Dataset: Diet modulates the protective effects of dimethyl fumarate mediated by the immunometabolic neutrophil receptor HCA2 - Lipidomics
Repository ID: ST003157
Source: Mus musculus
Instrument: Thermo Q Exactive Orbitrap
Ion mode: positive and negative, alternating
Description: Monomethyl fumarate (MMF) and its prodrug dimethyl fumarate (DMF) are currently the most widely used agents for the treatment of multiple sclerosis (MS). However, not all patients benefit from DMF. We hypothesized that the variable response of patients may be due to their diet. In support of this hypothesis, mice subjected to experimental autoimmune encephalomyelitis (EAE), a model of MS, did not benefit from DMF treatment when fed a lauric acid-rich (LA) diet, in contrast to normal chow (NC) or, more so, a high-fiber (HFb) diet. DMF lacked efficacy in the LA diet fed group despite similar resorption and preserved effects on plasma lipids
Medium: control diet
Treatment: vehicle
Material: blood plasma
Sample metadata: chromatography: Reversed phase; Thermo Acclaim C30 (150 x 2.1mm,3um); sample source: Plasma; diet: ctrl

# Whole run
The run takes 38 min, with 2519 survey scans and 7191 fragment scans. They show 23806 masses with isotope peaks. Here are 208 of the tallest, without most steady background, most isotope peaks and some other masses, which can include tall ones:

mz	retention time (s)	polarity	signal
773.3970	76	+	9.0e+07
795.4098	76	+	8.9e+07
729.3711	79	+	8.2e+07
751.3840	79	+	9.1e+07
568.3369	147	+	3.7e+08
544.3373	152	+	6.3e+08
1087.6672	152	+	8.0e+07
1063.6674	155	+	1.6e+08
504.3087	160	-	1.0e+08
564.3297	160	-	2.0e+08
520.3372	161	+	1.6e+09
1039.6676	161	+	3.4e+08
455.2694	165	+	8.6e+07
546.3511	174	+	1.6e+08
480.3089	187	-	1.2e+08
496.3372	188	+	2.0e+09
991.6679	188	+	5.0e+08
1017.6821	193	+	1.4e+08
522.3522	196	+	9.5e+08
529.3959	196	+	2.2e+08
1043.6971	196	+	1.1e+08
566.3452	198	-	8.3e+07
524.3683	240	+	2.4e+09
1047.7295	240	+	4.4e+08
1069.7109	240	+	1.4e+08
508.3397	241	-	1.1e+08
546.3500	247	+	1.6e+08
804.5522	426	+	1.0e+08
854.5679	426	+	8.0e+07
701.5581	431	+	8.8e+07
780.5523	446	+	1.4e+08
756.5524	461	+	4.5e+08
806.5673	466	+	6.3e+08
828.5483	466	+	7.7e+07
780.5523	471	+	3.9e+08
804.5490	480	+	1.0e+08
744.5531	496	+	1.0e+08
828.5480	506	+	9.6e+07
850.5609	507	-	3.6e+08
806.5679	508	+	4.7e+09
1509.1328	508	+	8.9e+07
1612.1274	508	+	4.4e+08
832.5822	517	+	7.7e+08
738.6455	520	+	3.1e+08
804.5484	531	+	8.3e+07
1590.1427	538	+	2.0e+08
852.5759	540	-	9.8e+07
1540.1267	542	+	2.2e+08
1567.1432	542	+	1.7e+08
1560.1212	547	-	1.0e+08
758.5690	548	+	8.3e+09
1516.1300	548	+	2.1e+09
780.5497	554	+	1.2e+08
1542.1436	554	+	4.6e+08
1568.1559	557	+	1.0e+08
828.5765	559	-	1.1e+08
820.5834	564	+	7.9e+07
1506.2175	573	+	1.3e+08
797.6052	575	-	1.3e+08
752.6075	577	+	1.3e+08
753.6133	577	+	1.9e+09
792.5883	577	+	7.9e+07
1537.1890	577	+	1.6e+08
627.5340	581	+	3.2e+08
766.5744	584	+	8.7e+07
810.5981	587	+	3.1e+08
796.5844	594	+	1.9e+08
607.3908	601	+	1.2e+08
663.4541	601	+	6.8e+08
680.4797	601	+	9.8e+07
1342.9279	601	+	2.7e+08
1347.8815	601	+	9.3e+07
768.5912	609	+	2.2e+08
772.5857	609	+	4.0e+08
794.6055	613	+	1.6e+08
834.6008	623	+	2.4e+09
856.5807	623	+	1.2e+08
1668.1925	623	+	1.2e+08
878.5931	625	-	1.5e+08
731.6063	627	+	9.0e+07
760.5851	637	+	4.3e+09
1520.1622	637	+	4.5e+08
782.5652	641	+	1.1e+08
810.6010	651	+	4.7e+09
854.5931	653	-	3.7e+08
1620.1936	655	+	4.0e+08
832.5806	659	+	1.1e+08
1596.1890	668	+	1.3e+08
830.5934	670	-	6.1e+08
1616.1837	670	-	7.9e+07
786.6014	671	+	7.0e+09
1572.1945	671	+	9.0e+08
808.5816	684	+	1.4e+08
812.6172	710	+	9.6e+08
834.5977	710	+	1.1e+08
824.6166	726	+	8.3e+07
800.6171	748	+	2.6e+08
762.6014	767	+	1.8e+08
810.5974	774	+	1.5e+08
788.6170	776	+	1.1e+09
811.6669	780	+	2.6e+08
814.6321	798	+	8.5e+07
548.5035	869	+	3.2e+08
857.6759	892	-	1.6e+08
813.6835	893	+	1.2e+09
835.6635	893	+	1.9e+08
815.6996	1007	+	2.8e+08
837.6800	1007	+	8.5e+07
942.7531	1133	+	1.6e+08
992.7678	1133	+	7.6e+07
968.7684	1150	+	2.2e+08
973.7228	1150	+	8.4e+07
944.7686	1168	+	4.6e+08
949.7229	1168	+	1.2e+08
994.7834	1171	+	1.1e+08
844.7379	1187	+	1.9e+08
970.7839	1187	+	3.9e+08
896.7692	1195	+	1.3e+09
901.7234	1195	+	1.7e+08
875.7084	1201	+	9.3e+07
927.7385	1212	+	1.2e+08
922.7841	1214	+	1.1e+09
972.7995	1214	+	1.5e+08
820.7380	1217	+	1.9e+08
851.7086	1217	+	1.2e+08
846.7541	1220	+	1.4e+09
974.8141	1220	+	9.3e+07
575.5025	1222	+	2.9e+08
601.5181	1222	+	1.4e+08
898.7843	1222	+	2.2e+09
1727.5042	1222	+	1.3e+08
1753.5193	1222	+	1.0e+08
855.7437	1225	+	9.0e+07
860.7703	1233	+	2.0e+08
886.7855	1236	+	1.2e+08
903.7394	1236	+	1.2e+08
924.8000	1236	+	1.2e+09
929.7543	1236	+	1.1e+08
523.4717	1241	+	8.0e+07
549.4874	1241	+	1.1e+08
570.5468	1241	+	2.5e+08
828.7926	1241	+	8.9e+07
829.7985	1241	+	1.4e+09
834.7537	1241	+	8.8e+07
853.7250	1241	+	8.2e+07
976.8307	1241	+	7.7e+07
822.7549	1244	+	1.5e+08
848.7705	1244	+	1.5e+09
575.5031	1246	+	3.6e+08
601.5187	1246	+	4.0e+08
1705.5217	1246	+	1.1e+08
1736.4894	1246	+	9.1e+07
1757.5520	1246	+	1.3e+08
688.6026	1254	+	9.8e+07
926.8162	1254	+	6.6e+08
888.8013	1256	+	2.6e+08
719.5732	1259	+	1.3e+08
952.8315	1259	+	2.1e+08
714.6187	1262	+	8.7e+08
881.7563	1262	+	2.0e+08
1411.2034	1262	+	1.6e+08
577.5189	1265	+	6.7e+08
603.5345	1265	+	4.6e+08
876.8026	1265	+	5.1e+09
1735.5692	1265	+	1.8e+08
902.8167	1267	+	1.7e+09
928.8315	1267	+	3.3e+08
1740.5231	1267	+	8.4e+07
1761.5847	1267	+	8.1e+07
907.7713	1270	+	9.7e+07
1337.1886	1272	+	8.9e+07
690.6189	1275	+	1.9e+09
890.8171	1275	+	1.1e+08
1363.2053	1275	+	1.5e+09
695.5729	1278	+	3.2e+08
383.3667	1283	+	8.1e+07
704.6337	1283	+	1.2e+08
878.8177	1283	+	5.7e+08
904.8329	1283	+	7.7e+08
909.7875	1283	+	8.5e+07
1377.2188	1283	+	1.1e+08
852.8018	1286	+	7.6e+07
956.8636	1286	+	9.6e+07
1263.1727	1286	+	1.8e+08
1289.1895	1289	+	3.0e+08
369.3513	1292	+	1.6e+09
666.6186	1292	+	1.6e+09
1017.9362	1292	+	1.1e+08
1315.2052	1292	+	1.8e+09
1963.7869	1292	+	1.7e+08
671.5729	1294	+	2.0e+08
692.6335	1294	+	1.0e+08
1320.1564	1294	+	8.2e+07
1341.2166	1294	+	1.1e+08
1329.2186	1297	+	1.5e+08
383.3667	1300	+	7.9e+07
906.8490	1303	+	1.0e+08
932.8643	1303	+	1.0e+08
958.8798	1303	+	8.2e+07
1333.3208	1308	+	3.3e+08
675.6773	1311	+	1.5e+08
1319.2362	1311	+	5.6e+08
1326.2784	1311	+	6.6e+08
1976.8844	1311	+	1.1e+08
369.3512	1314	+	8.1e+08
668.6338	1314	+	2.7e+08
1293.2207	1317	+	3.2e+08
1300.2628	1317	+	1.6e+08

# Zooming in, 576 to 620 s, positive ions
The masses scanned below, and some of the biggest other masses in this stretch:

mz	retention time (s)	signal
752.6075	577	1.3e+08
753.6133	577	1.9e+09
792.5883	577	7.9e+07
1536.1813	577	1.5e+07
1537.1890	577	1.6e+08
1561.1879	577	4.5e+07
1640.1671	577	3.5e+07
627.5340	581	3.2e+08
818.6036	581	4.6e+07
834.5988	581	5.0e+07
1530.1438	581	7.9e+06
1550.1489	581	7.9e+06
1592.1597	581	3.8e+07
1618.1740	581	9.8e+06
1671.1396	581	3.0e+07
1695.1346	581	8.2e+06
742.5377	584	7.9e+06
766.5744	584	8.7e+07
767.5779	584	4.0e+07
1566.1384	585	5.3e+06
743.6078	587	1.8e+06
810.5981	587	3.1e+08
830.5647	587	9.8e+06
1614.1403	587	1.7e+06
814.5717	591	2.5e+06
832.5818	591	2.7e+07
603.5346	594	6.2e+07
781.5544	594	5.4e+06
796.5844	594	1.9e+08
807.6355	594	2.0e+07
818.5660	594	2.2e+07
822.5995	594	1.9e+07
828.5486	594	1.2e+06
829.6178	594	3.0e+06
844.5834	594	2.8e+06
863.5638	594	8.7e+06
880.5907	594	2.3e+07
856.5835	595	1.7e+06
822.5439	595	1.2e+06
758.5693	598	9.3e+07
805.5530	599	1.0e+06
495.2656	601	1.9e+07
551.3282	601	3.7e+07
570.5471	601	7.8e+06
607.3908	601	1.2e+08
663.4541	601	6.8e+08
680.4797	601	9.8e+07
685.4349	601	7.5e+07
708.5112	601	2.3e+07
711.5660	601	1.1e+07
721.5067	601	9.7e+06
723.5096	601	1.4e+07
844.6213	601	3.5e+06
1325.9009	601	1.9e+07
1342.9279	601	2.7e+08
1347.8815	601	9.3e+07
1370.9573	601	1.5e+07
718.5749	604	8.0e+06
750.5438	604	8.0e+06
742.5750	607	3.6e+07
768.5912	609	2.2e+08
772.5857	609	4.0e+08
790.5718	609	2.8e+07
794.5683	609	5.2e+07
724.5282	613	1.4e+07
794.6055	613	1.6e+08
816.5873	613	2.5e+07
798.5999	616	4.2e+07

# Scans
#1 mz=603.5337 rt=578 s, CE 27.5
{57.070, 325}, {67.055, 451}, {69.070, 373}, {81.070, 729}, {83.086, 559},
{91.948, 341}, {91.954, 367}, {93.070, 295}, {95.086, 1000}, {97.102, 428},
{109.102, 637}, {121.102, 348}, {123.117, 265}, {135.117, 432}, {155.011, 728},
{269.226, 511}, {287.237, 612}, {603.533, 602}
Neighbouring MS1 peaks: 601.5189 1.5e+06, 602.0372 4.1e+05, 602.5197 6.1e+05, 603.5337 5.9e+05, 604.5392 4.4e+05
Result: Best ion formula, uncertain: C39H71O4+. Confidence 0.66.
Peak assignments: m/z 57.070 C4H9+; m/z 67.055 C5H7+; m/z 69.070 C5H9+; m/z 81.070 C6H9+; m/z 83.086 C6H11+; m/z 93.070 C7H9+; m/z 95.086 C7H11+; m/z 97.102 C7H13+; m/z 109.102 C8H13+; m/z 121.102 C9H13+; m/z 123.117 C9H15+; m/z 135.117 C10H15+; m/z 269.226 C20H29+; m/z 287.237 C20H31O+; m/z 603.533 precursor

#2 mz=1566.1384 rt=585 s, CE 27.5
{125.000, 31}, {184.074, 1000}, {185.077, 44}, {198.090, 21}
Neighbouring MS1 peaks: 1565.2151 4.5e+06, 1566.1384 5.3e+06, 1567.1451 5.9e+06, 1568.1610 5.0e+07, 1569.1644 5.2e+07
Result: Best ion formula, uncertain: C86H164N2NaO16P2+.

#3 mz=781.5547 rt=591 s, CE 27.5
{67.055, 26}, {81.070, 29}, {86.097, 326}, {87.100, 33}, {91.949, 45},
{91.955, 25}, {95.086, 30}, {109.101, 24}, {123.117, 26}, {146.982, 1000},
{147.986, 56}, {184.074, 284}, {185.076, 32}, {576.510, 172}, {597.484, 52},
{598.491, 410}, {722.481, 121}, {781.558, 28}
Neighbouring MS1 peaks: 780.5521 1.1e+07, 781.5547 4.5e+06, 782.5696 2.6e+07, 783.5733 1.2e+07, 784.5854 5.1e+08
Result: Losses from the precursor: C3H9N to 722.481. Small ions: 86.097 C5H12N+.

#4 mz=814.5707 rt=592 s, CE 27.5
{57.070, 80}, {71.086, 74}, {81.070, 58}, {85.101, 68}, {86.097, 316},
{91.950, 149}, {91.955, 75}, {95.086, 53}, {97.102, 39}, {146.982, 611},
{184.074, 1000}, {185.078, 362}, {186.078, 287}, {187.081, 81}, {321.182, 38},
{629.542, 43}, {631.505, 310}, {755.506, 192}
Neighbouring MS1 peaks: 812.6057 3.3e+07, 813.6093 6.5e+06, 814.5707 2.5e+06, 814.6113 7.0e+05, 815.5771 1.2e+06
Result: Best ion formula, uncertain: C46H82NNaO7P+. Confidence 0.72. Likely class: Glycerophospholipids. A better scan would help confirm this.
Peak assignments: m/z 57.070 C4H9+; m/z 71.086 C5H11+; m/z 81.070 C6H9+; m/z 85.101 C6H13+; m/z 86.097 C5H12N+; m/z 95.086 C7H11+; m/z 146.982 C2H5NaO4P+; m/z 755.506 C43H73NaO7P+ loss of C3H9N

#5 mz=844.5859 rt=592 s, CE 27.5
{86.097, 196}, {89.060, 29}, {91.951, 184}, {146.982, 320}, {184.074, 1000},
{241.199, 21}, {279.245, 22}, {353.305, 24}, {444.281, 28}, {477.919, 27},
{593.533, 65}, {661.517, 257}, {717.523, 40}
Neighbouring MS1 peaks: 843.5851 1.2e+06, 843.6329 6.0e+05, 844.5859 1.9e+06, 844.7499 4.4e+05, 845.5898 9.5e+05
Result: Best ion formula, uncertain: C49H83NO8P+.
Peak assignments: m/z 86.097 C5H12N+; m/z 184.074 C5H15NO4P+; m/z 717.523 C43H74O6P+ loss of C6H9NO2

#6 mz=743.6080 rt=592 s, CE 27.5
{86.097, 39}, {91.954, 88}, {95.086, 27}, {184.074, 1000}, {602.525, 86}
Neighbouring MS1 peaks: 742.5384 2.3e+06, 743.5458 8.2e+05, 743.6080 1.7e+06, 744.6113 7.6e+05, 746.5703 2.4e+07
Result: sphingomyelin; SM 37:2;O2; C42H83N2O6P; [M+H]+.
Peak assignments: m/z 184.074 C5H15NO4P+

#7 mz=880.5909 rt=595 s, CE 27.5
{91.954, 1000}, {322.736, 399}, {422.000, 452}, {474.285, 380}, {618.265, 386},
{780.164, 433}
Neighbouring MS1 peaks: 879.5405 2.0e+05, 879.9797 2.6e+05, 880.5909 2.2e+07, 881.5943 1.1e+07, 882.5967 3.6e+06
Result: Best ion formula, uncertain: C45H87NO13P+. A better scan would help confirm this. Much of the strong signal is not assigned to this ion.

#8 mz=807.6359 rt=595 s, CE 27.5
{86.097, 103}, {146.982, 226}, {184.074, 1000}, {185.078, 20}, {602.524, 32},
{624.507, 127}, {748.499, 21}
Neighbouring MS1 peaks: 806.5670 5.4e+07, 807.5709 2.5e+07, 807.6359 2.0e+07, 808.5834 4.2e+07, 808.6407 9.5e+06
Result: A weak lead: SM 42:5;O2, C47H87N2O6P, [M+H]+. Confidence 0.69. The spectrum may be mixed.
Peak assignments: m/z 86.097 C5H12N+; m/z 184.074 C5H15NO4P+

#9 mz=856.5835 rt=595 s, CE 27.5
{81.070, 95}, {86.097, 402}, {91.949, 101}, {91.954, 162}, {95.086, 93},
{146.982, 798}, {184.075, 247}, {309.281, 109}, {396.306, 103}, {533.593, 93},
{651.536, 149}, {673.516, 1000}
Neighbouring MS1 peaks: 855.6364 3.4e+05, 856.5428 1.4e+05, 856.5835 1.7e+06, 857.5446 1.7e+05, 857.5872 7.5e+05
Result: Ion C48H84NNaO8P+, likely [M+Na]+ of C48H84NO8P; structure open. Confidence 0.85. Likely class: Glycerophospholipids. A better scan would help confirm this.
Peak assignments: m/z 81.070 C6H9+; m/z 86.097 C5H12N+; m/z 95.086 C7H11+; m/z 146.982 C2H5NaO4P+; m/z 309.281 C20H37O2+

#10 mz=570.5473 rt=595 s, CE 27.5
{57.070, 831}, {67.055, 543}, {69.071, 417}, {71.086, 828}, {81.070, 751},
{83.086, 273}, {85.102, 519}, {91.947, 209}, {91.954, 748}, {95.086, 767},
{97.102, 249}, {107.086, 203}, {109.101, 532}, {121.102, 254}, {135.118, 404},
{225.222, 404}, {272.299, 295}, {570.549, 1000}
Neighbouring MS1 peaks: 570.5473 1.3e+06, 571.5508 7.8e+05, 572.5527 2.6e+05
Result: Candidate ion formulas, none certain: C35H72NO4+, score 0.50. Assuming C35H72NO4+: assigned product ions: 225.222 C15H29O+, 135.118 C10H15+, 121.102 C9H13+, 109.101 C8H13+, 107.086 C8H11+, 97.102 C7H13+, 95.086 C7H11+, 85.102 C6H13+, 83.086 C6H11+, 81.070 C6H9+, 71.086 C5H11+, 69.071 C5H9+, 67.055 C5H7+, 57.070 C4H9+.

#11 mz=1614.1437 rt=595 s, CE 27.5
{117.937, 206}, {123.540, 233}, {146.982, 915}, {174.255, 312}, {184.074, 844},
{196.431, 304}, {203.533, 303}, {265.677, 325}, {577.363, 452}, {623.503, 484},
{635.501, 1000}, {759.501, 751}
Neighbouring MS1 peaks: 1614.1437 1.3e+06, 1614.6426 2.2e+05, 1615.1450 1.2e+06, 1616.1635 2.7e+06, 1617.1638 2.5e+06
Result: Best ion formula, uncertain: C90H164N2NaO16P2+. This ion alone may not settle the call. Much of the strong signal is not assigned to this ion.

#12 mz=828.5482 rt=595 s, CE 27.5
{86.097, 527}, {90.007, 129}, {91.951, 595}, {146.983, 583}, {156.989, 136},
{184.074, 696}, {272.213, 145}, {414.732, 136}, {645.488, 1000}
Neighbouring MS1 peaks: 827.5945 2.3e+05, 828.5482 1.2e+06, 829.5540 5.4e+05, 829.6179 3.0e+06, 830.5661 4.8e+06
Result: Best ion formula, uncertain: C46H80NNaO8P+. Confidence 0.63. Likely class: Glycerophospholipids.
Peak assignments: m/z 86.097 C5H12N+; m/z 146.983 C2H5NaO4P+

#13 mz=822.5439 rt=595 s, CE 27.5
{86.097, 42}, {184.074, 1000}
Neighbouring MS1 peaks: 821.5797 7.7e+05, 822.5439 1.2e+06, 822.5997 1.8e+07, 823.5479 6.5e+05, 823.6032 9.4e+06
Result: A weak lead: PC 36:3, C44H82NO8P, [M+K]+. This ion alone may not settle the call. Confidence 0.68. The spectrum may be mixed.
Peak assignments: m/z 86.097 C5H12N+

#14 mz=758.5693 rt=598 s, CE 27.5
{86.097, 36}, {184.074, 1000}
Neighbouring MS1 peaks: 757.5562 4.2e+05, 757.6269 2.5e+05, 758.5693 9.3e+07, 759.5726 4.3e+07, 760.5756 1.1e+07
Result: Ion C42H81NO8P+, likely [M+H]+ of C42H80NO8P; structure open. Confidence 0.82. Likely class: Glycerophospholipids.
Peak assignments: m/z 184.074 C5H15NO4P+

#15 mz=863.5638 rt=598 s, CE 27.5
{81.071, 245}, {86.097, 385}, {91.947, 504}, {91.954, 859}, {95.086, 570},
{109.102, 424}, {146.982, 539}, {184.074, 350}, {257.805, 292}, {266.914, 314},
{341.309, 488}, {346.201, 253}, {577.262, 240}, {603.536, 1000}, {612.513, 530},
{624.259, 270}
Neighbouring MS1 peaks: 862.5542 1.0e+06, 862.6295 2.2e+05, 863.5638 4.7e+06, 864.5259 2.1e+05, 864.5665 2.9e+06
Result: Small ions: 109.102 C8H13+, 95.086 C7H11+, 86.097 C5H12N+, 81.071 C6H9+.

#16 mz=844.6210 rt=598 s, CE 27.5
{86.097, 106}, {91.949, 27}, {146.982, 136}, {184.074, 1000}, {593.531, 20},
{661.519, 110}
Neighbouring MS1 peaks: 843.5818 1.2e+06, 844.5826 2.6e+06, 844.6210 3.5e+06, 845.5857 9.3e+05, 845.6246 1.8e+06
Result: Ion C50H87NO7P+, likely [M+H]+ of C50H86NO7P; structure open. Confidence 0.88. Likely class: Glycerophospholipids.
Peak assignments: m/z 86.097 C5H12N+; m/z 184.074 C5H15NO4P+

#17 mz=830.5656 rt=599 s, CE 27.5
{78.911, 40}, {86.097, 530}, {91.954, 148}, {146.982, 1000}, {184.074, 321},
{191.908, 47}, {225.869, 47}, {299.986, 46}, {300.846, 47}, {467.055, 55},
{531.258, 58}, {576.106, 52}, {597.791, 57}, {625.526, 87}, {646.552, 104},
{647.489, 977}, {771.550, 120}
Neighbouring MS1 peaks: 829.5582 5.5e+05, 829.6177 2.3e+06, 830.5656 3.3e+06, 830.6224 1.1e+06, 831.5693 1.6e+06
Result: Ion C46H82NNaO8P+, likely [M+Na]+ of C46H82NO8P; structure open. Confidence 0.89. Likely class: Glycerophospholipids.
Peak assignments: m/z 86.097 C5H12N+; m/z 146.982 C2H5NaO4P+

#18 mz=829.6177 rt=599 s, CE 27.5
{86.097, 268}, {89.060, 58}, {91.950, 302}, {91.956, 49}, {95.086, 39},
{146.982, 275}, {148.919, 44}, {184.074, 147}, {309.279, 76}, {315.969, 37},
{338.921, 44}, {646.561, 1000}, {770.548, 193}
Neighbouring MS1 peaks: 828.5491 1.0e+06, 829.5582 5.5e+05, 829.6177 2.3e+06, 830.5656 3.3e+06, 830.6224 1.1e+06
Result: Elutes with scan 8, and together they fit one molecule, C47H87N2O6P, as [M+H]+ there and [M+Na]+ here. Lipid SM 42:5;O2 (C47H87N2O6P, [M+Na]+); chains and positions are not fixed. Confidence 0.95.
Peak assignments: m/z 86.097 C5H12N+; m/z 146.982 C2H5NaO4P+; m/z 646.561 C44H72NO2+; m/z 770.548 C44H78NNaO6P+ loss of C3H9N

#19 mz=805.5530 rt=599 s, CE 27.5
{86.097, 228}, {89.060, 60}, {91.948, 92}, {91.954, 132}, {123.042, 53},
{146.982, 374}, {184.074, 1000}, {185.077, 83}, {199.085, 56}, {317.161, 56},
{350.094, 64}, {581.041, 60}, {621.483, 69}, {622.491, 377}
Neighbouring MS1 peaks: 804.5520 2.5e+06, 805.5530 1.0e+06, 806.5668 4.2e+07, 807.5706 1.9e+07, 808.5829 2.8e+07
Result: Probably PC 38:7, C46H78NO8P, as [M+H]+. What was isolated is the M+1 isotope of that ion. Confidence 0.86.

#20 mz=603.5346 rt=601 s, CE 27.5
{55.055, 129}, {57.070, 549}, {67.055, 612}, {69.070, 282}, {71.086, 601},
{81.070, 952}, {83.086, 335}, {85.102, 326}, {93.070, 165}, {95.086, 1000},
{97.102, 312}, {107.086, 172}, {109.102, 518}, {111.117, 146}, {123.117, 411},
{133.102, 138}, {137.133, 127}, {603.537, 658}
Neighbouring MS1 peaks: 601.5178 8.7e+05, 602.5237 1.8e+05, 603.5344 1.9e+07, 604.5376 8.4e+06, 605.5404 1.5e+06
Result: Ion C39H71O4+, likely [M+H-H2O]+ of C39H72O5; structure open. Confidence 0.86. Likely class: Glycerolipids.
Peak assignments: m/z 55.055 C4H7+; m/z 57.070 C4H9+; m/z 67.055 C5H7+; m/z 69.070 C5H9+; m/z 71.086 C5H11+; m/z 81.070 C6H9+; m/z 83.086 C6H11+; m/z 85.102 C6H13+; m/z 93.070 C7H9+; m/z 95.086 C7H11+; m/z 97.102 C7H13+; m/z 107.086 C8H11+; m/z 109.102 C8H13+; m/z 111.117 C8H15+; m/z 123.117 C9H15+; m/z 133.102 C10H13+; m/z 137.133 C10H17+; m/z 603.537 precursor

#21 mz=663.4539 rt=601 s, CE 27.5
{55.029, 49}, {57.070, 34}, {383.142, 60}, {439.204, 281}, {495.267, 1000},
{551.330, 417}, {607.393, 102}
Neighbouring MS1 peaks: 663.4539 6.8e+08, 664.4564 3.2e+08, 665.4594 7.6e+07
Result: Putatively Tris(2,4-di-tert-butylphenyl)phosphate (C42H63O4P, [M+H]+): O(c1ccc(C(C)(C)C)cc1C(C)(C)C)P(=O)(Oc1ccc(C(C)(C)C)cc1C(C)(C)C)Oc1ccc(C(C)(C)C)cc1C(C)(C)C. (Organic acids and derivatives / Organic phosphoric acids and derivatives).
Peak assignments: m/z 383.142 C22H24O4P+; m/z 439.204 C26H32O4P+; m/z 495.267 C30H40O4P+ loss of C12H24; m/z 551.330 C34H48O4P+ loss of C8H16; m/z 607.393 C38H56O4P+ loss of C4H8

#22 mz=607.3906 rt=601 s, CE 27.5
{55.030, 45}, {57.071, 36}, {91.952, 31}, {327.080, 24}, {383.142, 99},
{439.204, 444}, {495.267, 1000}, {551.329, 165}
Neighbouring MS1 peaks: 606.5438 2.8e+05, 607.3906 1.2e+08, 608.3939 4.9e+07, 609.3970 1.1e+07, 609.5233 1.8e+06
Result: Comes out with scan 21, whose fragments include this mass, so it may be a piece formed before the scan. Without that clue: Ion C38H56O4P+, likely [M+H]+ of C38H55O4P; structure open. Confidence 0.88. Likely class: Organic phosphoric acids and derivatives.
Possible structures for C38H55O4P [M+H]+ (probability): CC(C)(C)c1ccc(OP(=O)(Oc2ccc(C(C)(C)C)cc2C(C)(C)C)Oc2ccc(C(C)(C)C)cc2C(C)(C)C)cc1 (in silico) (16%); (2-tert-butylphenyl) bis(2,4-ditert-butylphenyl) phosphate, CC(C)(C)c1ccc(OP(=O)(Oc2ccccc2C(C)(C)C)Oc2ccc(C(C)(C)C)cc2C(C)(C)C)c(C(C)(C)C)c1 (4%); other (80%)
Peak assignments: m/z 383.142 C22H24O4P+; m/z 439.204 C26H32O4P+ loss of C12H24; m/z 495.267 C30H40O4P+ loss of C8H16; m/z 551.329 C34H48O4P+ loss of C4H8

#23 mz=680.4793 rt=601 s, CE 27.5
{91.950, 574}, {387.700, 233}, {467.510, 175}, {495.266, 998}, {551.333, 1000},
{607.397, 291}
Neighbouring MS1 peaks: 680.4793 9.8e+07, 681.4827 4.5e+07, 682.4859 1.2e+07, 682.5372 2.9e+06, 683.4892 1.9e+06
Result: Elutes with scan 21, and together they fit one molecule, C42H63O4P, as [M+H]+ there and [M+NH4]+ here. [M+NH4]+ of C42H63O4P; a weak lead is Tris(2,4-di-tert-butylphenyl)phosphate, CC(C)(C)c1ccc(OP(=O)(Oc2ccc(C(C)(C)C)cc2C(C)(C)C)Oc2ccc(C(C)(C)C)cc2C(C)(C)C)c(C(C)(C)C)c1 or something close to it. Confidence 0.68. Likely class: Organic phosphoric acids and derivatives.
Possible structures for C42H63O4P [M+NH4]+ (probability): Tris(2,4-di-tert-butylphenyl)phosphate, CC(C)(C)c1ccc(OP(=O)(Oc2ccc(C(C)(C)C)cc2C(C)(C)C)Oc2ccc(C(C)(C)C)cc2C(C)(C)C)c(C(C)(C)C)c1 (46%); tris(3,5-ditert-butylphenyl) phosphate, CC(C)(C)c1cc(OP(=O)(Oc2cc(C(C)(C)C)cc(C(C)(C)C)c2)Oc2cc(C(C)(C)C)cc(C(C)(C)C)c2)cc(C(C)(C)C)c1 (7%); tris(3,4-ditert-butylphenyl) phosphate, CC(C)(C)c1ccc(OP(=O)(Oc2ccc(C(C)(C)C)c(C(C)(C)C)c2)Oc2ccc(C(C)(C)C)c(C(C)(C)C)c2)cc1C(C)(C)C (4%); tris(2,5-ditert-butylphenyl) phosphate, CC(C)(C)c1ccc(C(C)(C)C)c(OP(=O)(Oc2cc(C(C)(C)C)ccc2C(C)(C)C)Oc2cc(C(C)(C)C)ccc2C(C)(C)C)c1 (4%); other (39%)
Peak assignments: m/z 495.266 C30H40O4P+ loss of C12H27N; m/z 551.333 C34H48O4P+ loss of C8H19N; m/z 607.397 C38H56O4P+ loss of C4H11N

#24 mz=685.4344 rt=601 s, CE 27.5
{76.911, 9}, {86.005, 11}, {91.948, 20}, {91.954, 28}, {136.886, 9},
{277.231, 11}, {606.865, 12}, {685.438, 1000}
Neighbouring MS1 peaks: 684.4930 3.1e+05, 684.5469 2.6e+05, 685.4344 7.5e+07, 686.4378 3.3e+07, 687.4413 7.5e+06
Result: Appears at about the same time as scan 21, and together they fit one molecule, C42H63O4P, as [M+H]+ there and [M+Na]+ here. So this ion is probably C42H63NaO4P+.

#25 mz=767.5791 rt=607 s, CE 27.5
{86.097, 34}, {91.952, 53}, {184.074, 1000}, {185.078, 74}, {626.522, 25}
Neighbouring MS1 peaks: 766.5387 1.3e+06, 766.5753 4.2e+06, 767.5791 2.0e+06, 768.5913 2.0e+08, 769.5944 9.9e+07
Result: Ion formula C44H81NO7P+; adduct and structure open. Confidence 0.98. Likely class: Glycerophospholipids. What was isolated is the M+1 isotope of that ion.

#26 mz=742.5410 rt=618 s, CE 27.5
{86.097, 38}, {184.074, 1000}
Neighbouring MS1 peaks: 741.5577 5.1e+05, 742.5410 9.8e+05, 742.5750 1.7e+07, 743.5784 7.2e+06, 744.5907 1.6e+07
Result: Lipid PE 36:3 (C41H76NO8P, [M+H]+); chains and positions are not fixed. Confidence 0.98.
Peak assignments: m/z 184.074 C5H15NO4P+

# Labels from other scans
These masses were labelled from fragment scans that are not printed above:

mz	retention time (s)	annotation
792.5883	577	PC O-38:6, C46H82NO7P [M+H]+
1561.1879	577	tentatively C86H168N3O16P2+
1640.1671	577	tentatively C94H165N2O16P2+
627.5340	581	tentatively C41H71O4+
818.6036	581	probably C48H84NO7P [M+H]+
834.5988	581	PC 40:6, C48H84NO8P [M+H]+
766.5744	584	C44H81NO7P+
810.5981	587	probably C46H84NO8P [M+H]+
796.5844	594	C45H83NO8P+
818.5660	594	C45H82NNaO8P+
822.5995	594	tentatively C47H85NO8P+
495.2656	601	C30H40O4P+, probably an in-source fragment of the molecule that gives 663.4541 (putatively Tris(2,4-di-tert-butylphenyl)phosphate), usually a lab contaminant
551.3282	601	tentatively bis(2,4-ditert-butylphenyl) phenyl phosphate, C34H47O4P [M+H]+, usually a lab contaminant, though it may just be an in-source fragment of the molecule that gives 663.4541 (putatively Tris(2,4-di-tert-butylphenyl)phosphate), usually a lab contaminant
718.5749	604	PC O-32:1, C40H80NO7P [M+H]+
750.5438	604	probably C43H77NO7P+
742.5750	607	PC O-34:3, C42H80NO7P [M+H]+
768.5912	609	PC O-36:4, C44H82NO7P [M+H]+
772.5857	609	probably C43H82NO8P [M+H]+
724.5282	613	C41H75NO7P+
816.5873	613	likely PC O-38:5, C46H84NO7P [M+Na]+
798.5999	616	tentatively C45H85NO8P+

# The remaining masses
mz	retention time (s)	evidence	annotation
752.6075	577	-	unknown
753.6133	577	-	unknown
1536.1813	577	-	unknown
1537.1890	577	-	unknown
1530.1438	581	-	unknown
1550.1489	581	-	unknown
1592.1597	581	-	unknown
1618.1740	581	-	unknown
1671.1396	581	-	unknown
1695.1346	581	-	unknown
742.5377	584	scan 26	PE 36:3, C41H76NO8P [M+H]+
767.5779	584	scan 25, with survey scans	probably an isotope peak of 766.5744
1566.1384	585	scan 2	tentatively C86H164N2NaO16P2+
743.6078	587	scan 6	SM 37:2;O2, C42H83N2O6P [M+H]+
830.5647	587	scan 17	probably C46H82NO8P [M+Na]+
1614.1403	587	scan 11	tentatively C90H164N2NaO16P2+ (the spectrum may be mixed)
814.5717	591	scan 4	tentatively C46H82NNaO7P+
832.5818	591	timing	probably [M+Na]+ of the molecule that gives 810.5981 (C46H84NO8P)
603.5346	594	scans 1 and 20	probably C39H72O5 [M+H-H2O]+
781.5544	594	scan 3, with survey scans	probably an isotope peak of 780.5519
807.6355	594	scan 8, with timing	probably [M+H]+ of the molecule that gives 829.6178 (SM 42:5;O2)
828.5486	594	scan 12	tentatively C46H80NNaO8P+
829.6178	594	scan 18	SM 42:5;O2, C47H87N2O6P [M+Na]+
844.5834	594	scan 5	tentatively C49H83NO8P+
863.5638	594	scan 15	unknown
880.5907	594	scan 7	tentatively C45H87NO13P+ (the spectrum may be mixed)
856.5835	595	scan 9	probably C48H84NO8P [M+Na]+
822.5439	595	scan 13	tentatively PC 36:3, C44H82NO8P [M+K]+ (the spectrum may be mixed)
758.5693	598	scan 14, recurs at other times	probably C42H80NO8P [M+H]+ (perhaps background, or a peak's tail)
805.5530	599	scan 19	perhaps an isotope peak of C46H79NO8P+
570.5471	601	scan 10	unknown
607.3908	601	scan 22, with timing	C38H56O4P+, probably an in-source fragment of the molecule that gives 663.4541 (putatively Tris(2,4-di-tert-butylphenyl)phosphate), usually a lab contaminant
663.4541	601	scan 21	putatively Tris(2,4-di-tert-butylphenyl)phosphate, C42H63O4P [M+H]+, usually a lab contaminant
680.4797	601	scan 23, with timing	probably [M+NH4]+ of the molecule that gives 663.4541 (putatively Tris(2,4-di-tert-butylphenyl)phosphate), usually a lab contaminant
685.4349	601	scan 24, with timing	probably [M+Na]+ of the molecule that gives 663.4541 (putatively Tris(2,4-di-tert-butylphenyl)phosphate), usually a lab contaminant
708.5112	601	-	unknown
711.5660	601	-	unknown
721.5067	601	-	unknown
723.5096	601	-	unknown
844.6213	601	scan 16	probably C50H86NO7P [M+H]+
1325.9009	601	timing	probably [2M+H]+ of the molecule that gives 663.4541 (putatively Tris(2,4-di-tert-butylphenyl)phosphate), usually a lab contaminant
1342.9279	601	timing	probably [2M+NH4]+ of the molecule that gives 663.4541 (putatively Tris(2,4-di-tert-butylphenyl)phosphate), usually a lab contaminant
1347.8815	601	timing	probably [2M+Na]+ of the molecule that gives 663.4541 (putatively Tris(2,4-di-tert-butylphenyl)phosphate), usually a lab contaminant
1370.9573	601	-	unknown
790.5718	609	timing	probably [M+Na]+ of the molecule that gives 768.5912 (PC O-36:4)
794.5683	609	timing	probably [M+Na]+ of the molecule that gives 772.5857 (C43H82NO8P)
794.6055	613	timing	probably [M+H]+ of the molecule that gives 816.5873 (likely PC O-38:5)

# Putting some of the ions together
- At 587 s, 2 masses probably come from one molecule, C46H84NO8P: 810.5981 [M+H]+ and 832.5818 [M+Na]+.
- At 594 s, 2 masses probably come from one molecule, SM 42:5;O2 (C47H87N2O6P): 829.6178 [M+Na]+ and 807.6355 [M+H]+.
- At 601 s, 8 masses probably come from one molecule, putatively Tris(2,4-di-tert-butylphenyl)phosphate (C42H63O4P), usually a lab contaminant: 663.4541 [M+H]+, 685.4349 [M+Na]+, 680.4797 [M+NH4]+, 1325.9009 [2M+H]+, 1347.8815 [2M+Na]+, 1342.9279 [2M+NH4]+, 495.2656 fragment and 607.3908 fragment.
- At 609 s, 2 masses probably come from one molecule, PC O-36:4 (C44H82NO7P): 768.5912 [M+H]+ and 790.5718 [M+Na]+.
- At 609 s, 2 masses probably come from one molecule, C43H82NO8P: 772.5857 [M+H]+ and 794.5683 [M+Na]+.
- At 613 s, 2 masses probably come from one molecule, likely PC O-38:5 (C46H84NO7P): 816.5873 [M+Na]+ and 794.6055 [M+H]+.